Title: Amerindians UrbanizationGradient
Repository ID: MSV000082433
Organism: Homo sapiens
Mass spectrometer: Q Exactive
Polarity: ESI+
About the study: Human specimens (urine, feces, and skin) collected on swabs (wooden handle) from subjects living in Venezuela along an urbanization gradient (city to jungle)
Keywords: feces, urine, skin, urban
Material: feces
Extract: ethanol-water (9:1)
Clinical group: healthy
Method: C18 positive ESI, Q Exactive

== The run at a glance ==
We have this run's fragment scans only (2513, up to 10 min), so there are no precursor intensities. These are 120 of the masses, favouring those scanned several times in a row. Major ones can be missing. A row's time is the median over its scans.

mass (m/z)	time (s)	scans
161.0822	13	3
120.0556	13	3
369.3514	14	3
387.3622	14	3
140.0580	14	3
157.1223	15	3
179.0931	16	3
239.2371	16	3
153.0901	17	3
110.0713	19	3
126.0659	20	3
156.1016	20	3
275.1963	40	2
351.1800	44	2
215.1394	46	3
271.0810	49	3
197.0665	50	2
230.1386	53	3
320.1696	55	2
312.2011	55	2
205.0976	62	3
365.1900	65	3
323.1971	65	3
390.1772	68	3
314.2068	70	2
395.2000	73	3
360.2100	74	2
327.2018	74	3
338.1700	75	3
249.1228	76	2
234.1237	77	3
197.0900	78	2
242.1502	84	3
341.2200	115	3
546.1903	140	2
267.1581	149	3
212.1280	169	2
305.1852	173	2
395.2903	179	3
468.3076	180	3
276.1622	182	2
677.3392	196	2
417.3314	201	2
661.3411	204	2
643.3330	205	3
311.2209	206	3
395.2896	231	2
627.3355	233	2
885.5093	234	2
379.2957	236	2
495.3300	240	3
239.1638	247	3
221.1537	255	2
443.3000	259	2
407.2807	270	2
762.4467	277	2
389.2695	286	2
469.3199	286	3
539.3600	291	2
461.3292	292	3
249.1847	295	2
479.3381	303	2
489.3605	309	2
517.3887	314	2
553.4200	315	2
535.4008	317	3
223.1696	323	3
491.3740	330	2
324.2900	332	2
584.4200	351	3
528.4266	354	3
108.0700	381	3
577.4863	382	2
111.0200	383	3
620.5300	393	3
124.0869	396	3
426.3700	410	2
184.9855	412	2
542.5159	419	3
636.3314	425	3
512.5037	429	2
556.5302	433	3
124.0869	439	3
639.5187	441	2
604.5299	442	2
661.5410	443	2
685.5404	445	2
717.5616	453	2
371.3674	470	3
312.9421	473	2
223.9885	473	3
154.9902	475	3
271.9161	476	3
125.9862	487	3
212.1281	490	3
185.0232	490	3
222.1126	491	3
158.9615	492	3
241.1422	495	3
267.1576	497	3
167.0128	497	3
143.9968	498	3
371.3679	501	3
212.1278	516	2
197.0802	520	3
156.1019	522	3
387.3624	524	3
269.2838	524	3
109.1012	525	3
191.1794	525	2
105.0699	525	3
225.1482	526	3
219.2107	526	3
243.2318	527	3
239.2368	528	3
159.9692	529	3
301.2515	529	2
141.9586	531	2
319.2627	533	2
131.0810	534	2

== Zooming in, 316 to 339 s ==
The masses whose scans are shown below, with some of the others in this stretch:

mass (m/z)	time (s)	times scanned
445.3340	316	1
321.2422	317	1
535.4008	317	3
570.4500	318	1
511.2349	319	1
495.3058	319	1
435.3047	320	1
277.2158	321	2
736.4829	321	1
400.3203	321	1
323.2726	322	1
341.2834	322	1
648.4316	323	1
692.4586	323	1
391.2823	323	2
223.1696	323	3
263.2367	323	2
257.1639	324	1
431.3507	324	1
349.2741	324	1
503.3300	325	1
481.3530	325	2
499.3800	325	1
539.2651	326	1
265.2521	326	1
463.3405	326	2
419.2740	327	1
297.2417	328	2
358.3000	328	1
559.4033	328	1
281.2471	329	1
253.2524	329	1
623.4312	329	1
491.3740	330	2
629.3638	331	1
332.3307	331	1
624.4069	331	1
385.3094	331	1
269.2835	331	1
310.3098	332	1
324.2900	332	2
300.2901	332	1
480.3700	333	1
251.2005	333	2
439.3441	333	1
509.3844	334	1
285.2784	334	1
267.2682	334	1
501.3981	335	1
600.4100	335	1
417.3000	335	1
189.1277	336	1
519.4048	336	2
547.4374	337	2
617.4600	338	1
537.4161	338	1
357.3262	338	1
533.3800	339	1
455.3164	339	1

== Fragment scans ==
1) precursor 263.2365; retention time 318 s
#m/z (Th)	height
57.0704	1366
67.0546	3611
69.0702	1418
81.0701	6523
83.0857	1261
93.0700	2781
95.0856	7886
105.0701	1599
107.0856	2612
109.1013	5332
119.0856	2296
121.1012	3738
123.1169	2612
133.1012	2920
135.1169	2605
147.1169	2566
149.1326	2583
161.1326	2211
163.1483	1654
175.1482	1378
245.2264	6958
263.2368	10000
Composition C18H31O+; not identified further. (p = 1.00). Class: Fatty Acyls.
Peaks:
57.0704 C4H9+
67.0546 C5H7+
69.0702 C5H9+
81.0701 C6H9+
83.0857 C6H11+
93.0700 C7H9+
95.0856 C7H11+
105.0701 C8H9+
107.0856 C8H11+
109.1013 C8H13+
119.0856 C9H11+
123.1169 C9H15+
135.1169 C10H15+
147.1169 C11H15+
149.1326 C11H17+
161.1326 C12H17+
163.1483 C12H19+
175.1482 C13H19+ (C5H12O lost)
245.2264 C18H29+ (H2O lost)
263.2368 precursor

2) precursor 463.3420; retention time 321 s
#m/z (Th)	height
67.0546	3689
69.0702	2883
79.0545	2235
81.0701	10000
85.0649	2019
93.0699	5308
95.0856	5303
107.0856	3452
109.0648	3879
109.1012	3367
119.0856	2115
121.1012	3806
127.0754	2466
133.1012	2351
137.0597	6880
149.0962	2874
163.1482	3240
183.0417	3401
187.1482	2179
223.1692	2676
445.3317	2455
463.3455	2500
Composition C28H47O5+; not identified further. (p = 0.95).
Peaks:
67.0546 C5H7+
69.0702 C5H9+
79.0545 C6H7+
81.0701 C6H9+
85.0649 C5H9O+
93.0699 C7H9+
95.0856 C7H11+
107.0856 C8H11+
109.0648 C7H9O+
109.1012 C8H13+
119.0856 C9H11+
127.0754 C7H11O2+
137.0597 C8H9O2+
149.0962 C10H13O+
163.1482 C12H19+
187.1482 C14H19+
223.1692 C14H23O2+
445.3317 C28H45O4+ (H2O lost)
463.3455 precursor

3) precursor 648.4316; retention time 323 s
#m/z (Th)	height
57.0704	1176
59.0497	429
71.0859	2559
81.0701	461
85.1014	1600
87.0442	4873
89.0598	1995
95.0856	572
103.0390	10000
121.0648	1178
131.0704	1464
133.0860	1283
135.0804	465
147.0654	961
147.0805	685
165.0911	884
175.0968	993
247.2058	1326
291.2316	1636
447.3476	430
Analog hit: Nonoxynol-9 | CCCCCCCCCc1ccc(OCCOCCOCCOCCOCCOCCOCCOCCOCCO)cc1 | [M+NH4]+ | delta +13.9793 | +O -H2. 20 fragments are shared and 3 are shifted. Likely C33H58O11, observed as [M+NH4]+. The link is tentative.
Peaks:
57.0704 C4H9+
71.0859 C5H11+
85.1014 C6H13+
87.0442 C4H7O2+
89.0598 C4H9O2+
103.0390 C4H7O3+
121.0648 C8H9O+
131.0704 C6H11O3+
135.0804 C9H11O+
147.0654 C6H11O4+
147.0805 C10H11O+
165.0911 C10H13O2+
175.0968 C8H15O4+
247.2058 C17H27O+
291.2316 C19H31O2+

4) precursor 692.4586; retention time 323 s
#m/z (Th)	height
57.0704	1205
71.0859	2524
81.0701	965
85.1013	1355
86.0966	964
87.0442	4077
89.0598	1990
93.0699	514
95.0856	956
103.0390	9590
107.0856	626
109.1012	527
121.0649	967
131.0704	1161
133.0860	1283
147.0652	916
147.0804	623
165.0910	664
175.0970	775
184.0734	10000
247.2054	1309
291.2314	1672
By mass alone: 109.1012 C8H13+, 107.0856 C8H11+, 103.0390 C4H7O3+, 95.0856 C7H11+, 93.0699 C7H9+, 89.0598 C4H9O2+, 87.0442 C4H7O2+, 86.0966 C5H12N+, 85.1013 C6H13+, 81.0701 C6H9+, 71.0859 C5H11+, 57.0704 C4H9+. Often a marker: 89.0598 (polyethylene glycol unit); isomers are possible.

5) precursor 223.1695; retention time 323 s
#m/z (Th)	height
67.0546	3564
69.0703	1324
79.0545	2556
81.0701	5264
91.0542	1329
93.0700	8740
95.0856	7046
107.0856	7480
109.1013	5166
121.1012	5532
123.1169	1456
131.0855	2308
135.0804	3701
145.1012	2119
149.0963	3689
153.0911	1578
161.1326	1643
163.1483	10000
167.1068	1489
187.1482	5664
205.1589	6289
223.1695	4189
Composition C14H23O2+; not identified further. (p = 1.00).
Peaks:
67.0546 C5H7+
69.0703 C5H9+
79.0545 C6H7+
81.0701 C6H9+
91.0542 C7H7+
93.0700 C7H9+
95.0856 C7H11+
107.0856 C8H11+
109.1013 C8H13+
123.1169 C9H15+
135.0804 C9H11O+ (C5H12O lost)
145.1012 C11H13+
149.0963 C10H13O+ (C4H10O lost)
153.0911 C9H13O2+ (C5H10 lost)
161.1326 C12H17+ (C2H6O2 lost)
163.1483 C12H19+ (C2H4O2 lost)
167.1068 C10H15O2+ (C4H8 lost)
187.1482 C14H19+ (2 H2O lost)
205.1589 C14H21O+ (H2O lost)
223.1695 precursor

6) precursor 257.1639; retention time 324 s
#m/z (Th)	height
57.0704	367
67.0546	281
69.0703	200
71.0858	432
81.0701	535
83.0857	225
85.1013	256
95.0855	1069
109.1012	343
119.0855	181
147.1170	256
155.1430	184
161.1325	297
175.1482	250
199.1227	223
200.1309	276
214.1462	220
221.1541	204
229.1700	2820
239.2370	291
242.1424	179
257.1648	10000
Tentative formulas, best first: C16H21N2O+ 0.86. The first would be C16H20N2O as [M+H]+. If C16H21N2O+: peaks explained: 229.1700 C15H21N2+, 199.1227 C13H15N2+, 175.1482 C13H19+, 161.1325 C12H17+, 147.1170 C11H15+, 119.0855 C9H11+, 109.1012 C8H13+, 95.0855 C7H11+, 85.1013 C6H13+, 83.0857 C6H11+, 81.0701 C6H9+, 71.0858 C5H11+, 69.0703 C5H9+, 67.0546 C5H7+, 57.0704 C4H9+. Mass differences fit CO to 229.1700.

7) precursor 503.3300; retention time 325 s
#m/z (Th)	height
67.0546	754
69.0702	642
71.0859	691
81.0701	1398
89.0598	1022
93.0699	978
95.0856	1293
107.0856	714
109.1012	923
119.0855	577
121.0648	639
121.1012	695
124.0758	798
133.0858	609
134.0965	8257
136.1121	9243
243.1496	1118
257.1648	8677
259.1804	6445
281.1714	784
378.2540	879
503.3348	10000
Tentative formulas, best first: C29H47N2O3S+ 0.35; C25H47N2O8+ 0.11. By mass alone: 136.1121 C9H14N+, 134.0965 C9H12N+, 119.0855 C9H11+, 109.1012 C8H13+, 107.0856 C8H11+, 95.0856 C7H11+, 93.0699 C7H9+, 89.0598 C4H9O2+, 81.0701 C6H9+, 71.0859 C5H11+, 69.0702 C5H9+, 67.0546 C5H7+.

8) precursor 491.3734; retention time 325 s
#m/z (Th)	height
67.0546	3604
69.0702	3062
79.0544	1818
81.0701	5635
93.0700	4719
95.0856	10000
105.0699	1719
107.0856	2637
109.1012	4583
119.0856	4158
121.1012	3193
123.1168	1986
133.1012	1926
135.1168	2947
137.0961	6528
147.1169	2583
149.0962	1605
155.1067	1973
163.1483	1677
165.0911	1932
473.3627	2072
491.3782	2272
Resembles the [M+H]+ spectrum of Panaxatriol (CC1(C)CCCC(C)(C2CCC3(C)C2C(O)CC2C4(C)CCC(O)C(C)(C)C4C(O)CC23C)O1, m/z 477.3938); the precursor differs by +O -H2. (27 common, 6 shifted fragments) Likely C30H50O5, observed as [M+H]+. Suggests CH2 oxidized to a carbonyl. Treat the relationship as a lead only.
Peaks:
67.0546 C5H7+
69.0702 C5H9+
79.0544 C6H7+
81.0701 C6H9+
93.0700 C7H9+
95.0856 C7H11+
105.0699 C8H9+
107.0856 C8H11+
109.1012 C8H13+
119.0856 C9H11+
123.1168 C9H15+
135.1168 C10H15+
137.0961 C9H13O+
147.1169 C11H15+
149.0962 C10H13O+
163.1483 C12H19+
165.0911 C10H13O2+
473.3627 C30H49O4+ (H2O lost)
491.3782 precursor

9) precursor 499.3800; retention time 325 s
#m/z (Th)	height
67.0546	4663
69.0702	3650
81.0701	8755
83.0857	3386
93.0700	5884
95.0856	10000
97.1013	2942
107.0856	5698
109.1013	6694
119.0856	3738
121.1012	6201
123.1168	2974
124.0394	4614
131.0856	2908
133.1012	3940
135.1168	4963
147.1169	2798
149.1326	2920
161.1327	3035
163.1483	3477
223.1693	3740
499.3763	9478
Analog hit: Katonic acid methyl ester | COC(=O)C1(C)CCC2(C)CCC3(C)C(=CCC4C5(C)CCC(O)C(C)(C)C5CCC43C)C2C1 | [M+H-H2O]+ | delta +46.0055 | +CH2O2. 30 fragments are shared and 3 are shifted. That gives C32H51O4+. Treat the relationship as a lead only.
Peaks:
67.0546 C5H7+
69.0702 C5H9+
81.0701 C6H9+
83.0857 C6H11+
93.0700 C7H9+
95.0856 C7H11+
97.1013 C7H13+
107.0856 C8H11+
109.1013 C8H13+
119.0856 C9H11+
123.1168 C9H15+
131.0856 C10H11+
135.1168 C10H15+
147.1169 C11H15+
149.1326 C11H17+
161.1327 C12H17+
163.1483 C12H19+
223.1693 C14H23O2+
499.3763 precursor

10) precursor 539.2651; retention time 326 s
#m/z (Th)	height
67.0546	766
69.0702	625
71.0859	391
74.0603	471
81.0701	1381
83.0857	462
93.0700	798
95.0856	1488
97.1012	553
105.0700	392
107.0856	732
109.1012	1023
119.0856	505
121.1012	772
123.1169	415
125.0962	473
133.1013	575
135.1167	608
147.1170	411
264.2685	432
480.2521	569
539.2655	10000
By mass alone: 147.1170 C11H15+, 135.1167 C10H15+, 123.1169 C9H15+, 119.0856 C9H11+, 109.1012 C8H13+, 107.0856 C8H11+, 105.0700 C8H9+, 97.1012 C7H13+, 95.0856 C7H11+, 93.0700 C7H9+, 83.0857 C6H11+, 81.0701 C6H9+, 74.0603 C3H8NO+, 71.0859 C5H11+, 69.0702 C5H9+, 67.0546 C5H7+.

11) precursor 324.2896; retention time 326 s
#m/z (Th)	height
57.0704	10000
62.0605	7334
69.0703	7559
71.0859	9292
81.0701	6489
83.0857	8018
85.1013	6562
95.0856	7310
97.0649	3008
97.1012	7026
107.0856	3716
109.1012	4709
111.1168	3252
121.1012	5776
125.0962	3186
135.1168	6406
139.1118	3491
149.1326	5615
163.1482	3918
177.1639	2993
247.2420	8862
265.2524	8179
NAE 18:2, C20H37NO2, [M+H]+; N-acylethanolamine by its class-specific fragments. The chain is known only by its carbons and double bonds.
Peaks:
57.0704 C4H9+
62.0605 C2H8NO+
69.0703 C5H9+
71.0859 C5H11+
81.0701 C6H9+
83.0857 C6H11+
85.1013 C6H13+
95.0856 C7H11+
97.0649 C6H9O+
97.1012 C7H13+
107.0856 C8H11+
109.1012 C8H13+
111.1168 C8H15+
125.0962 C8H13O+
135.1168 C10H15+
139.1118 C9H15O+
149.1326 C11H17+
163.1482 C12H19+
177.1639 C13H21+
247.2420 C18H31+ (C2H7NO2 lost)
265.2524 C18H33O+ (C2H5NO lost)

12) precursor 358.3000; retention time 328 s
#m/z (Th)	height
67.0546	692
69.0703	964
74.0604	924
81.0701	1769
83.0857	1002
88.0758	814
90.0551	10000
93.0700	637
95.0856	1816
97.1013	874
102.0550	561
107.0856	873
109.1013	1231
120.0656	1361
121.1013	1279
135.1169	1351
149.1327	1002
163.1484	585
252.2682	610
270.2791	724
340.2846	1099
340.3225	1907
By mass alone: 149.1327 C11H17+, 135.1169 C10H15+, 120.0656 C4H10NO3+, 109.1013 C8H13+, 107.0856 C8H11+, 102.0550 C4H8NO2+, 97.1013 C7H13+, 95.0856 C7H11+, 93.0700 C7H9+, 90.0551 C3H8NO2+, 88.0758 C4H10NO+, 83.0857 C6H11+, 81.0701 C6H9+, 74.0604 C3H8NO+, 69.0703 C5H9+, 67.0546 C5H7+.

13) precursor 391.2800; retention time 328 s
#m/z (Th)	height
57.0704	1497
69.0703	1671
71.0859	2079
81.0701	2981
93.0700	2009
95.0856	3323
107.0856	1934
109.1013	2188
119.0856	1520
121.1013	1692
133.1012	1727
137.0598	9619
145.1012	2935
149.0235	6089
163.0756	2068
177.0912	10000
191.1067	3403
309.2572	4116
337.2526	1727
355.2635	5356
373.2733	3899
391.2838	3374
Ion formula probably C22H40NaO4+. This scan alone may not settle the call. (p = 0.66).
Peaks:
57.0704 C4H9+
69.0703 C5H9+
71.0859 C5H11+
81.0701 C6H9+
93.0700 C7H9+
95.0856 C7H11+
107.0856 C8H11+
109.1013 C8H13+
119.0856 C9H11+
137.0598 C8H9O2+
145.1012 C11H13+
163.0756 C10H11O2+
177.0912 C11H13O2+
191.1067 C12H15O2+
373.2733 C22H38NaO3+ (H2O lost)
391.2838 precursor

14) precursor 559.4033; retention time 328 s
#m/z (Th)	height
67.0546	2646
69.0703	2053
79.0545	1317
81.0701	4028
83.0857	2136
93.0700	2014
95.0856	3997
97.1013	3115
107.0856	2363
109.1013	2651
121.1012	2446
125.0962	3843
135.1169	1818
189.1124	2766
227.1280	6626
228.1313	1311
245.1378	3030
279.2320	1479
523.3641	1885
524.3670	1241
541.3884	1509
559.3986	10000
Ion C30H56NO8+, likely [M+NH4]+ of C30H52O8; structure open. What was isolated is the M+1 isotope of that ion. (p = 0.76)

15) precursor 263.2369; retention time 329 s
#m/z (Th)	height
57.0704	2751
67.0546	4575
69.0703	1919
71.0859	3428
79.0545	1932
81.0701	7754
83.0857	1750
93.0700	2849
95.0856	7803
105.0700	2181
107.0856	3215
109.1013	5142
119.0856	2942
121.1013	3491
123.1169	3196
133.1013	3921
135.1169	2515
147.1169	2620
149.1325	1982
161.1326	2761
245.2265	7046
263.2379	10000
Composition C18H31O+; not identified further. (p = 1.00). Class: Fatty Acyls.
Peaks:
57.0704 C4H9+
67.0546 C5H7+
69.0703 C5H9+
71.0859 C5H11+
79.0545 C6H7+
81.0701 C6H9+
83.0857 C6H11+
93.0700 C7H9+
95.0856 C7H11+
105.0700 C8H9+
107.0856 C8H11+
109.1013 C8H13+
119.0856 C9H11+
123.1169 C9H15+
135.1169 C10H15+
147.1169 C11H15+
149.1325 C11H17+
161.1326 C12H17+
245.2265 C18H29+ (H2O lost)
263.2379 precursor

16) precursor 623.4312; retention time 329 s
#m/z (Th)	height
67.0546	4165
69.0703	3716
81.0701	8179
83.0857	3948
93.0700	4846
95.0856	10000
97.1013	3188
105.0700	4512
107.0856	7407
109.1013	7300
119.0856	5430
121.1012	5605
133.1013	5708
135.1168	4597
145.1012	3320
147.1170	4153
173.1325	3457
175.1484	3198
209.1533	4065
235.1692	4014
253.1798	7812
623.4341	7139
Composition C39H59O6+; not identified further. (p = 0.97).
Peaks:
67.0546 C5H7+
69.0703 C5H9+
81.0701 C6H9+
83.0857 C6H11+
93.0700 C7H9+
95.0856 C7H11+
97.1013 C7H13+
105.0700 C8H9+
107.0856 C8H11+
109.1013 C8H13+
119.0856 C9H11+
135.1168 C10H15+
145.1012 C11H13+
147.1170 C11H15+
173.1325 C13H17+
175.1484 C13H19+
209.1533 C13H21O2+
235.1692 C15H23O2+
253.1798 C15H25O3+
623.4341 precursor

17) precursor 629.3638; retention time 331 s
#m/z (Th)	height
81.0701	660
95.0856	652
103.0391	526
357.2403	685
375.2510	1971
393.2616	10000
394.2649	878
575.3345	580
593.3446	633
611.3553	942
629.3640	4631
Ion formula probably C34H54NaO9+. (p = 0.51).
Peaks:
81.0701 C6H9+
95.0856 C7H11+
103.0391 C4H7O3+
357.2403 C21H34NaO3+
611.3553 C34H52NaO8+ (H2O lost)
629.3640 precursor

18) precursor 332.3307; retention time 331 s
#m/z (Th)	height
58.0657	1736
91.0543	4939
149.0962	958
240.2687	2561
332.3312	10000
[M]+ of C23H42N: Benzyl-dimethyl-tetradecylammonium, CCCCCCCCCCCCCC[N+](C)(C)Cc1ccccc1, or an isomer much like it. (p = 0.95). Class: Benzene and substituted derivatives.
Peaks:
58.0657 C3H8N+
91.0543 C7H7+
240.2687 C16H34N+ (C7H8 lost)
332.3312 precursor

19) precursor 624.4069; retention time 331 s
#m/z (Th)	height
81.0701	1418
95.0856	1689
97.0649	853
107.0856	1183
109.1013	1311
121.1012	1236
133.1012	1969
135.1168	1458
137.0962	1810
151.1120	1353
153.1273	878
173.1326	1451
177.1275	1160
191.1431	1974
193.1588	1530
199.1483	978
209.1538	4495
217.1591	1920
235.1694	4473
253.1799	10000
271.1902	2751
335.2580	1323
By mass alone: 173.1326 C13H17+, 135.1168 C10H15+, 109.1013 C8H13+, 107.0856 C8H11+, 95.0856 C7H11+, 81.0701 C6H9+.

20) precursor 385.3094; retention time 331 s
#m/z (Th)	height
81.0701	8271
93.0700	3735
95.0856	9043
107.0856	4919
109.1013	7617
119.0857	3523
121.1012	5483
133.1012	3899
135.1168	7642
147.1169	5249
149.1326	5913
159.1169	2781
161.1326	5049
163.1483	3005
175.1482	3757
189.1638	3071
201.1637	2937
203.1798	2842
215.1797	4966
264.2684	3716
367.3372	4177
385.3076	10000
Composition C26H41O2+; not identified further. (p = 1.00). Class: Steroids and steroid derivatives.
Peaks:
81.0701 C6H9+
93.0700 C7H9+
95.0856 C7H11+
107.0856 C8H11+
109.1013 C8H13+
119.0857 C9H11+
135.1168 C10H15+
147.1169 C11H15+
149.1326 C11H17+
159.1169 C12H15+
161.1326 C12H17+
163.1483 C12H19+
175.1482 C13H19+
189.1638 C14H21+
201.1637 C15H21+
203.1798 C15H23+
215.1797 C16H23+
385.3076 precursor

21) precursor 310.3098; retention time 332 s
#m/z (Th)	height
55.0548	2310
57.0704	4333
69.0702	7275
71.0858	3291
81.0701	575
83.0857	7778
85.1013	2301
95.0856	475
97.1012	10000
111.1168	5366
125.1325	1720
Composition C20H40NO+; not identified further. (p = 1.00).
Peaks:
55.0548 C4H7+
57.0704 C4H9+
69.0702 C5H9+
71.0858 C5H11+
81.0701 C6H9+
83.0857 C6H11+
85.1013 C6H13+
95.0856 C7H11+
97.1012 C7H13+
111.1168 C8H15+
125.1325 C9H17+

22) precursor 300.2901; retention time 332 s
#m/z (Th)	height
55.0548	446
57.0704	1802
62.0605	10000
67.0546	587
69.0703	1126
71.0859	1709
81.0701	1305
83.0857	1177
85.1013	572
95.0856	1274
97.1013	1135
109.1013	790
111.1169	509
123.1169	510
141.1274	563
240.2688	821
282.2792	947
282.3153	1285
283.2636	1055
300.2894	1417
N-acylethanolamine; NAE 16:0; C18H37NO2; [M+H]+.
Peaks:
55.0548 C4H7+
57.0704 C4H9+
62.0605 C2H8NO+
67.0546 C5H7+
69.0703 C5H9+
71.0859 C5H11+
81.0701 C6H9+
83.0857 C6H11+
85.1013 C6H13+
95.0856 C7H11+
97.1013 C7H13+
109.1013 C8H13+
111.1169 C8H15+
123.1169 C9H15+
141.1274 C9H17O+
240.2688 C16H34N+ (C2H4O2 lost)
282.2792 C18H36NO+ (H2O lost)
283.2636 C18H35O2+ (NH3 lost)
300.2894 precursor

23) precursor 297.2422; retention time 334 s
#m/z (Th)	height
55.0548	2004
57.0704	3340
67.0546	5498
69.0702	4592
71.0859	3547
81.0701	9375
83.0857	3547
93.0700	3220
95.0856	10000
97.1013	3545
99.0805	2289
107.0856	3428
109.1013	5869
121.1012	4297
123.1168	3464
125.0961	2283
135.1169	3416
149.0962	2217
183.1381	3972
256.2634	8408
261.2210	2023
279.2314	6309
Composition C18H33O3+; not identified further. (p = 1.00).
Peaks:
55.0548 C4H7+
57.0704 C4H9+
67.0546 C5H7+
69.0702 C5H9+
71.0859 C5H11+
81.0701 C6H9+
83.0857 C6H11+
93.0700 C7H9+
95.0856 C7H11+
97.1013 C7H13+
99.0805 C6H11O+
107.0856 C8H11+
109.1013 C8H13+
123.1168 C9H15+
125.0961 C8H13O+
135.1169 C10H15+
149.0962 C10H13O+
183.1381 C11H19O2+
261.2210 C18H29O+ (2 H2O lost)
279.2314 C18H31O2+ (H2O lost)

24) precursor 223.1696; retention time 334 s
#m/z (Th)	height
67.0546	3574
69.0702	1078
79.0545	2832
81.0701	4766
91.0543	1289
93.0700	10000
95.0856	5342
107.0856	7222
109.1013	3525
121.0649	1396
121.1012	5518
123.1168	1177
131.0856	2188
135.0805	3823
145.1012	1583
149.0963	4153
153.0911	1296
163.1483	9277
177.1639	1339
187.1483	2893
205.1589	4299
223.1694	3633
Composition C14H23O2+; not identified further. (p = 1.00).
Peaks:
67.0546 C5H7+
69.0702 C5H9+
79.0545 C6H7+
81.0701 C6H9+
91.0543 C7H7+
93.0700 C7H9+
95.0856 C7H11+
107.0856 C8H11+
109.1013 C8H13+
121.0649 C8H9O+
123.1168 C9H15+
135.0805 C9H11O+ (C5H12O lost)
145.1012 C11H13+
149.0963 C10H13O+ (C4H10O lost)
153.0911 C9H13O2+ (C5H10 lost)
163.1483 C12H19+ (C2H4O2 lost)
177.1639 C13H21+ (CH2O2 lost)
187.1483 C14H19+ (2 H2O lost)
205.1589 C14H21O+ (H2O lost)
223.1694 precursor

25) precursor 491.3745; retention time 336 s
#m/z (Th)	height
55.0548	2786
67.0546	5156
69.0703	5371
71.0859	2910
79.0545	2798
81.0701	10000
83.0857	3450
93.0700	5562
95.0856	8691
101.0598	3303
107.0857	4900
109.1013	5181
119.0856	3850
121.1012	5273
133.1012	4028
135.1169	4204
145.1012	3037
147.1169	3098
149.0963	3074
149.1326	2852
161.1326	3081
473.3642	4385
Level 3: related to the [M+H-H2O]+ ion of Panaxatriol, CC1(C)CCCC(C)(C2CCC3(C)C2C(O)CC2C4(C)CCC(O)C(C)(C)C4C(O)CC23C)O1, with +O2 (+31.9898 Da). (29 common, 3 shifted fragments) Ion formula C30H51O5+. Probably two more oxygens; the site is not known. The formula is firmer than the structure.
Peaks:
67.0546 C5H7+
69.0703 C5H9+
79.0545 C6H7+
81.0701 C6H9+
83.0857 C6H11+
93.0700 C7H9+
95.0856 C7H11+
101.0598 C5H9O2+
107.0857 C8H11+
109.1013 C8H13+
119.0856 C9H11+
135.1169 C10H15+
145.1012 C11H13+
147.1169 C11H15+
149.1326 C11H17+
161.1326 C12H17+
473.3642 C30H49O4+ (H2O lost)

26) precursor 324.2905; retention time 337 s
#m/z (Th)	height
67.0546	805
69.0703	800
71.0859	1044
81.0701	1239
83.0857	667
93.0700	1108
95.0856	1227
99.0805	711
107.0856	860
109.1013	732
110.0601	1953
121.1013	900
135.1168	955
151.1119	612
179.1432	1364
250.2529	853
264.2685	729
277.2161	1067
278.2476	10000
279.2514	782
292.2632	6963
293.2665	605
Ion C20H38NO2+, likely [M+H]+ of C20H37NO2; structure open. (p = 0.84).
Peaks:
67.0546 C5H7+
69.0703 C5H9+
71.0859 C5H11+
81.0701 C6H9+
83.0857 C6H11+
93.0700 C7H9+
95.0856 C7H11+
99.0805 C6H11O+
107.0856 C8H11+
109.1013 C8H13+
110.0601 C6H8NO+
135.1168 C10H15+
151.1119 C10H15O+
179.1432 C12H19O+
250.2529 C17H32N+ (C3H6O2 lost)
264.2685 C18H34N+ (C2H4O2 lost)
278.2476 C18H32NO+ (C2H6O lost)
292.2632 C19H34NO+ (CH4O lost)

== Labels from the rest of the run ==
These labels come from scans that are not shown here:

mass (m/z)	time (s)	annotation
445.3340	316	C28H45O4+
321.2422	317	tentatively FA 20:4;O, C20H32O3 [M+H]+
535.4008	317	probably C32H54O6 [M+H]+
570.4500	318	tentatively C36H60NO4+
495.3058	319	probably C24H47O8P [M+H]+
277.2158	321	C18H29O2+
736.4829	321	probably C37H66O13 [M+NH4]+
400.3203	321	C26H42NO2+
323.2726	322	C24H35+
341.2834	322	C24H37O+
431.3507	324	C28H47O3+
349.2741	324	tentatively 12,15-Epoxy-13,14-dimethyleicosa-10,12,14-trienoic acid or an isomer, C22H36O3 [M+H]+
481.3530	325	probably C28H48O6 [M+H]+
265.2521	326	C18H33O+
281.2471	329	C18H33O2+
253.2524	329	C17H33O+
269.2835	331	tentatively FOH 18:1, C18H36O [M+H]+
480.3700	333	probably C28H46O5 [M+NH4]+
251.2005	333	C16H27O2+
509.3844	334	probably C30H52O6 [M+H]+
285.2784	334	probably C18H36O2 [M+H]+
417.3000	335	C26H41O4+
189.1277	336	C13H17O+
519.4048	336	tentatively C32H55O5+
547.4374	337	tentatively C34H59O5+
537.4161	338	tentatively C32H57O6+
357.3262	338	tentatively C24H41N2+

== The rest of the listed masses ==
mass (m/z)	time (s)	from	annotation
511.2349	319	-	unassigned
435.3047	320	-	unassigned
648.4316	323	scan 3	probably C33H58O11 [M+NH4]+
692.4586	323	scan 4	unassigned
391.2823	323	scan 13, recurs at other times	tentatively C22H40NaO4+ (perhaps background, or a peak's tail)
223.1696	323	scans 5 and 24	C14H23O2+
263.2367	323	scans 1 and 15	C18H31O+
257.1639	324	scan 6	unassigned
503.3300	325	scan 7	unassigned
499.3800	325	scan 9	C32H51O4+
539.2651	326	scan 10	unassigned
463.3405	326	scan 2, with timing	probably [M+H-H2O]+ of the molecule that gives 481.3530 (C28H48O6)
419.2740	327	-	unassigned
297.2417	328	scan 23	C18H33O3+
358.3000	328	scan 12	unassigned
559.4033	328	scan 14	perhaps an isotope peak of C30H56NO8+
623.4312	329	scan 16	C39H59O6+
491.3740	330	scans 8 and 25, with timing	probably [M+H-H2O]+ of the molecule that gives 509.3844 (C30H52O6)
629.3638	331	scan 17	tentatively C34H54NaO9+
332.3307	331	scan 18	Benzyl-dimethyl-tetradecylammonium or an isomer, C23H42N [M]+, usually a lab contaminant
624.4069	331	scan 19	unassigned
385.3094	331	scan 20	C26H41O2+
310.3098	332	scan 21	C20H40NO+
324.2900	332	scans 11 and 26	NAE 18:2, C20H37NO2 [M+H]+
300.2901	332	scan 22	NAE 16:0, C18H37NO2 [M+H]+
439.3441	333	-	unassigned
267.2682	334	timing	probably [M+H-H2O]+ of the molecule that gives 285.2784 (C18H36O2)
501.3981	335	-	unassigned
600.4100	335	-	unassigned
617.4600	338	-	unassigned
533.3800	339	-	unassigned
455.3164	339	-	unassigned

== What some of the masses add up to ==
- At 325 s, 2 masses probably come from one molecule, C28H48O6: 481.3530 [M+H]+ and 463.3405 [M+H-H2O]+.
- At 334 s, 2 masses probably come from one molecule, C30H52O6: 509.3844 [M+H]+ and 491.3740 [M+H-H2O]+.
- At 334 s, 2 masses probably come from one molecule, C18H36O2: 285.2784 [M+H]+ and 267.2682 [M+H-H2O]+.